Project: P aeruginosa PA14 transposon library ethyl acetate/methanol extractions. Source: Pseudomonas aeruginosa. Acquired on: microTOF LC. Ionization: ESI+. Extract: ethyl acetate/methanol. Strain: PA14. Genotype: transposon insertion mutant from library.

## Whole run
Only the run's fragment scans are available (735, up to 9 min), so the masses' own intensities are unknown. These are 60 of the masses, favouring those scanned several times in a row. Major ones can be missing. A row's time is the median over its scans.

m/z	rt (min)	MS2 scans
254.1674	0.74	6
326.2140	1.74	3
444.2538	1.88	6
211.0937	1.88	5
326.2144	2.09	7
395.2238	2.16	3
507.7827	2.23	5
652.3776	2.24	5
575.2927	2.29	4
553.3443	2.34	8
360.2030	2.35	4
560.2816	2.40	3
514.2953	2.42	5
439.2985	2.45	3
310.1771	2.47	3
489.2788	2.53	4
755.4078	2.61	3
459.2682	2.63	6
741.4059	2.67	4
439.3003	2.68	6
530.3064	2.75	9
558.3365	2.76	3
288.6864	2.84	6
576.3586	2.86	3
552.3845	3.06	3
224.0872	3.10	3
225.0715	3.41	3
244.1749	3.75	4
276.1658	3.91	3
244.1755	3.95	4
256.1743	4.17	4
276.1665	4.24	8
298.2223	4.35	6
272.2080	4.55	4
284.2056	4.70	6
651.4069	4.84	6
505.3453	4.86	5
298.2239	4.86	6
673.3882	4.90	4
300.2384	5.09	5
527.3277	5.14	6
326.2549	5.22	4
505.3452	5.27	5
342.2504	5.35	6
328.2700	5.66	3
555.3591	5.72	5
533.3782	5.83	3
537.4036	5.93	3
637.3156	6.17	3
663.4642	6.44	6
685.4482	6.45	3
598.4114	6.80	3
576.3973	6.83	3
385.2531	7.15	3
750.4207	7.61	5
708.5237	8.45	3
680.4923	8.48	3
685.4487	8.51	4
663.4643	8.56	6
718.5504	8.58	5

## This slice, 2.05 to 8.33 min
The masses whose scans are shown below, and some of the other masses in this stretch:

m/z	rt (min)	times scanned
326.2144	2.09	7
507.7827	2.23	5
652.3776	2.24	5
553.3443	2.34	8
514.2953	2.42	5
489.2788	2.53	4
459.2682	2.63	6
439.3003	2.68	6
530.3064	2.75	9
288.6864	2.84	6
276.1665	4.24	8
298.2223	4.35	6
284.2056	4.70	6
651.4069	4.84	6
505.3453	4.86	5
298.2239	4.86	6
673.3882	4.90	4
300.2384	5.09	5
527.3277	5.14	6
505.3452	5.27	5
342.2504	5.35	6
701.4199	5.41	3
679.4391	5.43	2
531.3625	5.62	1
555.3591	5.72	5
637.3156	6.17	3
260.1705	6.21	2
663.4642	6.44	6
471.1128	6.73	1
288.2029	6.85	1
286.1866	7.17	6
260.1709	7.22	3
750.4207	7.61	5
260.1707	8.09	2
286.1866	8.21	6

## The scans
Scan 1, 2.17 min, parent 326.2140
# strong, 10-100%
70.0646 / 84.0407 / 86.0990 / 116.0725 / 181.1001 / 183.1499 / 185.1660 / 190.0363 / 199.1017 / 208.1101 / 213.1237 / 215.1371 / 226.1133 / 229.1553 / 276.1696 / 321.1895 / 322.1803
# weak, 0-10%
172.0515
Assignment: Tentative composition C21H28NO2+. A better scan would help confirm this. Some main peaks are unassigned, so the spectrum may be mixed.

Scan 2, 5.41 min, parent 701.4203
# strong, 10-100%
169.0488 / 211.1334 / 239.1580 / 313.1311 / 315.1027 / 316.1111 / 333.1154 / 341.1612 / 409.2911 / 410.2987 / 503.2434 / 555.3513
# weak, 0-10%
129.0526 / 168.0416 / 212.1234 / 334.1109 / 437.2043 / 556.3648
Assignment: [M+Na]+ of C34H62O13; a weak lead is CCCCCCCCCC(CC(=O)O)OC(=O)CC(CCCCCCC)OC1OC(C)C(O)C(O)C1OC1OC(C)C(O)C(O)C1O or something close to it. Confidence 0.52. Likely class: Fatty Acyls.
Annotated peaks: 129.0526: C4H10NaO3+ | 211.1334: C12H19O3+ | 313.1311: C15H21O7+ | 341.1612: C17H25O7+ | 555.3513: C28H52NaO9+ loss of C6H10O4
Chance of each structure for C34H62O13 [M+Na]+: CCCCCCCCCC(CC(=O)O)OC(=O)CC(CCCCCCC)OC1OC(C)C(O)C(O)C1OC1OC(C)C(O)C(O)C1O: 0.38 | something else: 0.62

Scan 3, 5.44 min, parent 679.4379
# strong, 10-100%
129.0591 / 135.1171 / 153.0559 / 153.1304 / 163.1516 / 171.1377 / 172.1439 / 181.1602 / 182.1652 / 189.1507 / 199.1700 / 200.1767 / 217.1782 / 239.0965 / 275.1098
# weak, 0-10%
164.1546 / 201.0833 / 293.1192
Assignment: Appears at about the same time as scan 2, and the two masses fit one molecule, C34H62O13, as [M+Na]+ there and [M+H]+ here. [M+H]+ of C34H62O13; a weak lead is CCCCCCCCCC(CC(=O)O)OC(=O)CC(CCCCCCC)OC1OC(C)C(O)C(O)C1OC1OC(C)C(O)C(O)C1O or something close to it. Confidence 0.52. Likely class: Fatty Acyls.
Annotated peaks: 135.1171: C10H15+ | 153.0559: C8H9O3+ | 171.1377: C10H19O2+ | 181.1602: C12H21O+ | 189.1507: C10H21O3+ | 199.1700: C12H23O2+ | 217.1782: C12H25O3+ | 293.1192: C19H17O3+
Chance of each structure for C34H62O13 [M+H]+: CCCCCCCCCC(CC(=O)O)OC(=O)CC(CCCCCCC)OC1OC(C)C(O)C(O)C1OC1OC(C)C(O)C(O)C1O: 0.16 | CCCCCCCCCC(CC(=O)OC(CCCCCCC)CC(=O)O)OC1OC(C)C(O)C(O)C1OC1OC(C)C(O)C(O)C1O: 0.14 | CCCCCCCCCC(CC(=O)O)OC(=O)CC(CCCCCCC)OC1OC(C)C(O)C(OC2OC(C)C(O)C(O)C2O)C1O: 0.04 | something else: 0.66

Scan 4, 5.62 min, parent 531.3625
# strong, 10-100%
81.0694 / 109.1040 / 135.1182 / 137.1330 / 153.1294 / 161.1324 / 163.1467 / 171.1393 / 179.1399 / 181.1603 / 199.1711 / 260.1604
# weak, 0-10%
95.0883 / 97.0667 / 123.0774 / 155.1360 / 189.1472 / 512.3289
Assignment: Ion formula C28H51O9+; adduct and structure open. Confidence 1.00. Likely class: Fatty Acyls.
Annotated peaks: 81.0694: C6H9+ | 135.1182: C10H15+ | 137.1330: C10H17+ | 161.1324: C12H17+ | 163.1467: C12H19+ | 171.1393: C10H19O2+ | 181.1603: C12H21O+ | 189.1472: C10H21O3+ | 199.1711: C12H23O2+

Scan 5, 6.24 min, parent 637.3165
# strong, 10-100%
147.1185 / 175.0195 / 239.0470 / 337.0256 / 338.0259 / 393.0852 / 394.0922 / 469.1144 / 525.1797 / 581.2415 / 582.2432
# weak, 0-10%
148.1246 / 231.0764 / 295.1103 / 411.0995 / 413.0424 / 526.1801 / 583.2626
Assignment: Tentative composition C33H51O8P2+. Confidence 0.58.
Annotated peaks: 147.1185: C11H15+ | 231.0764: C10H16O4P+ | 393.0852: C15H23O8P2+ | 469.1144: C21H27O8P2+ loss of C12H24 | 525.1797: C25H35O8P2+ loss of C8H16 | 581.2415: C29H43O8P2+ loss of C4H8 | 583.2626: C29H45O8P2+ loss of C4H6
Chance of each structure for C33H50O8P2 [M+H]+: CC(C)(C)c1ccc(OP2(=O)OCC3(CO2)COP(=O)(Oc2ccc(C(C)(C)C)cc2C(C)(C)C)OC3)c(C(C)(C)C)c1: 0.47 | something else: 0.53

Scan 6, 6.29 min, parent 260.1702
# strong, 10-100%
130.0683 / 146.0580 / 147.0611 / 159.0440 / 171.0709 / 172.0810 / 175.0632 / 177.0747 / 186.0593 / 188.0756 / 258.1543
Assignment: Probably not a sample metabolite as such: calcium adduct ion, CaC15H26N+. A better scan would help confirm this. Confidence 0.76.

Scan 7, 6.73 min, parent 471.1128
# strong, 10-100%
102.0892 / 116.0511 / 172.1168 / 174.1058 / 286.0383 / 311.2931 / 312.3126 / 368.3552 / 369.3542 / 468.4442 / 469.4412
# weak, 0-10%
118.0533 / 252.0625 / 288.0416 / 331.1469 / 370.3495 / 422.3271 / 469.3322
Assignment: Tentative composition C26H16N4NaO4+. This ion alone may not settle the call.

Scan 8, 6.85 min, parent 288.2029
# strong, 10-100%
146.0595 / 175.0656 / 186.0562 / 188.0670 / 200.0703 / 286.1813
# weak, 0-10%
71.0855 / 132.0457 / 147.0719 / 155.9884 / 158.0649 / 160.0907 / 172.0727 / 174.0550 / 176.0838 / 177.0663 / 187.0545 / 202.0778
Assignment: Probably not a sample metabolite as such: calcium adduct ion, CaC17H30N+. Confidence 0.56.

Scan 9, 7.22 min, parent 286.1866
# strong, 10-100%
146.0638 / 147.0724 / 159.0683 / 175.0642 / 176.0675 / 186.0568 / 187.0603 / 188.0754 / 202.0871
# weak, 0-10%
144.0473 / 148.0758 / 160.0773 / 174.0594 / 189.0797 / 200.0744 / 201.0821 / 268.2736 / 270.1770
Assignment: Probably not a sample metabolite as such: calcium adduct ion, CaC15H29NNa+. Confidence 0.79.

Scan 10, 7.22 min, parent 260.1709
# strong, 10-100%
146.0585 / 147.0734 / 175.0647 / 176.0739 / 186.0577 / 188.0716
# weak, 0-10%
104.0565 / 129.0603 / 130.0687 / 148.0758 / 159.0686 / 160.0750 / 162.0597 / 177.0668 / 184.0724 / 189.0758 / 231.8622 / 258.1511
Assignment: Probably not a sample metabolite as such: calcium adduct ion, CaC15H26N+. A better scan would help confirm this. Confidence 0.78.

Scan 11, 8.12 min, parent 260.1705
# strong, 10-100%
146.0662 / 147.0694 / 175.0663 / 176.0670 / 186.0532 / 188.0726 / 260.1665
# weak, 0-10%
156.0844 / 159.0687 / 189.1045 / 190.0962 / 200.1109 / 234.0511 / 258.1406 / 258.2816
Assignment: Probably not a sample metabolite as such: calcium adduct ion, CaC15H26N+. A better scan would help confirm this. Confidence 0.69.

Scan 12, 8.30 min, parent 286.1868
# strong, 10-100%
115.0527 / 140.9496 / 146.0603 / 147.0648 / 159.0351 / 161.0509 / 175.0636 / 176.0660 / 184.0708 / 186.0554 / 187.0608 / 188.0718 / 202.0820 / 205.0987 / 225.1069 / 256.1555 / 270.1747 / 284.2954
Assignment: Probably not a sample metabolite as such: calcium adduct ion, CaC17H28N+. Confidence 0.81.

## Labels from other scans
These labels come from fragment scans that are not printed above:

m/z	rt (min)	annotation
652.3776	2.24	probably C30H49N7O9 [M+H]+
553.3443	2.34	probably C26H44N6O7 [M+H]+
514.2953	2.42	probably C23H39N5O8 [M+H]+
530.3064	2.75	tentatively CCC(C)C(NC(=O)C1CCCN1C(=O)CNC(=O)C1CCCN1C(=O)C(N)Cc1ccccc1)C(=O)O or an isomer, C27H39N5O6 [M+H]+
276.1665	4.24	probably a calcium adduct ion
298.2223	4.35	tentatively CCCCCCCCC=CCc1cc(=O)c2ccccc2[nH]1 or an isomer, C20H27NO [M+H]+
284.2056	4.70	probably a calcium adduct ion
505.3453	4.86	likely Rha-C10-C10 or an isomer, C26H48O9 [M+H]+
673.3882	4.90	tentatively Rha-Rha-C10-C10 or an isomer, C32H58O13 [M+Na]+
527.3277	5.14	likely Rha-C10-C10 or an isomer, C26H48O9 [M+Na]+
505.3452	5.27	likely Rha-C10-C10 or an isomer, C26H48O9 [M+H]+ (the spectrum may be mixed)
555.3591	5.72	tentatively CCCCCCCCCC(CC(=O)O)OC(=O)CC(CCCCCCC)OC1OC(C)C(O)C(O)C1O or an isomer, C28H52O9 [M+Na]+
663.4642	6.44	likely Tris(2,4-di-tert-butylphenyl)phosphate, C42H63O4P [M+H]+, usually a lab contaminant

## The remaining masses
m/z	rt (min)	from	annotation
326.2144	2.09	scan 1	tentatively C21H28NO2+ (the spectrum may be mixed)
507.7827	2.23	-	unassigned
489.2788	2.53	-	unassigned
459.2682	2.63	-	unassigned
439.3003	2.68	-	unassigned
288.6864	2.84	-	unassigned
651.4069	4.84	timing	probably [M+H]+ of the molecule that gives 673.3882 (tentatively Rha-Rha-C10-C10 or an isomer)
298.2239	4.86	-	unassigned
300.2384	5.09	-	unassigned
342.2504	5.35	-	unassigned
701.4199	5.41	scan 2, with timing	probably [M+Na]+ of the molecule that gives 679.4391 (C34H62O13)
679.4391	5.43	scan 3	tentatively CCCCCCCCCC(CC(=O)O)OC(=O)CC(CCCCCCC)OC1OC(C)C(O)C(O)C1OC1OC(C)C(O)C(O)C1O or an isomer, C34H62O13 [M+H]+
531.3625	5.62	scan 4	C28H51O9+
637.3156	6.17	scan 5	tentatively C33H51O8P2+
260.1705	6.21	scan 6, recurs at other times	probably a calcium adduct ion (perhaps background, or a peak's tail)
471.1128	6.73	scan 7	tentatively C26H16N4NaO4+
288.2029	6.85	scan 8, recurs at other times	probably a calcium adduct ion (perhaps background, or a peak's tail)
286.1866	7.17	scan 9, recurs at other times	probably a calcium adduct ion (perhaps background, or a peak's tail)
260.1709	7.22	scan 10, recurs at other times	probably a calcium adduct ion (perhaps background, or a peak's tail)
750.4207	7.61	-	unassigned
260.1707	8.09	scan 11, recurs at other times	probably a calcium adduct ion (perhaps background, or a peak's tail)
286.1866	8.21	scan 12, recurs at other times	probably a calcium adduct ion (perhaps background, or a peak's tail)

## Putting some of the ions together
- At 4.90 min, 2 masses probably come from one molecule, tentatively Rha-Rha-C10-C10 or an isomer (C32H58O13): 673.3882 [M+Na]+ and 651.4069 [M+H]+.
- At 5.43 min, 2 masses probably come from one molecule, tentatively CCCCCCCCCC(CC(=O)O)OC(=O)CC(CCCCCCC)OC1OC(C)C(O)C(O)C1OC1OC(C)C(O)C(O)C1O or an isomer (C34H62O13): 679.4391 [M+H]+ and 701.4199 [M+Na]+.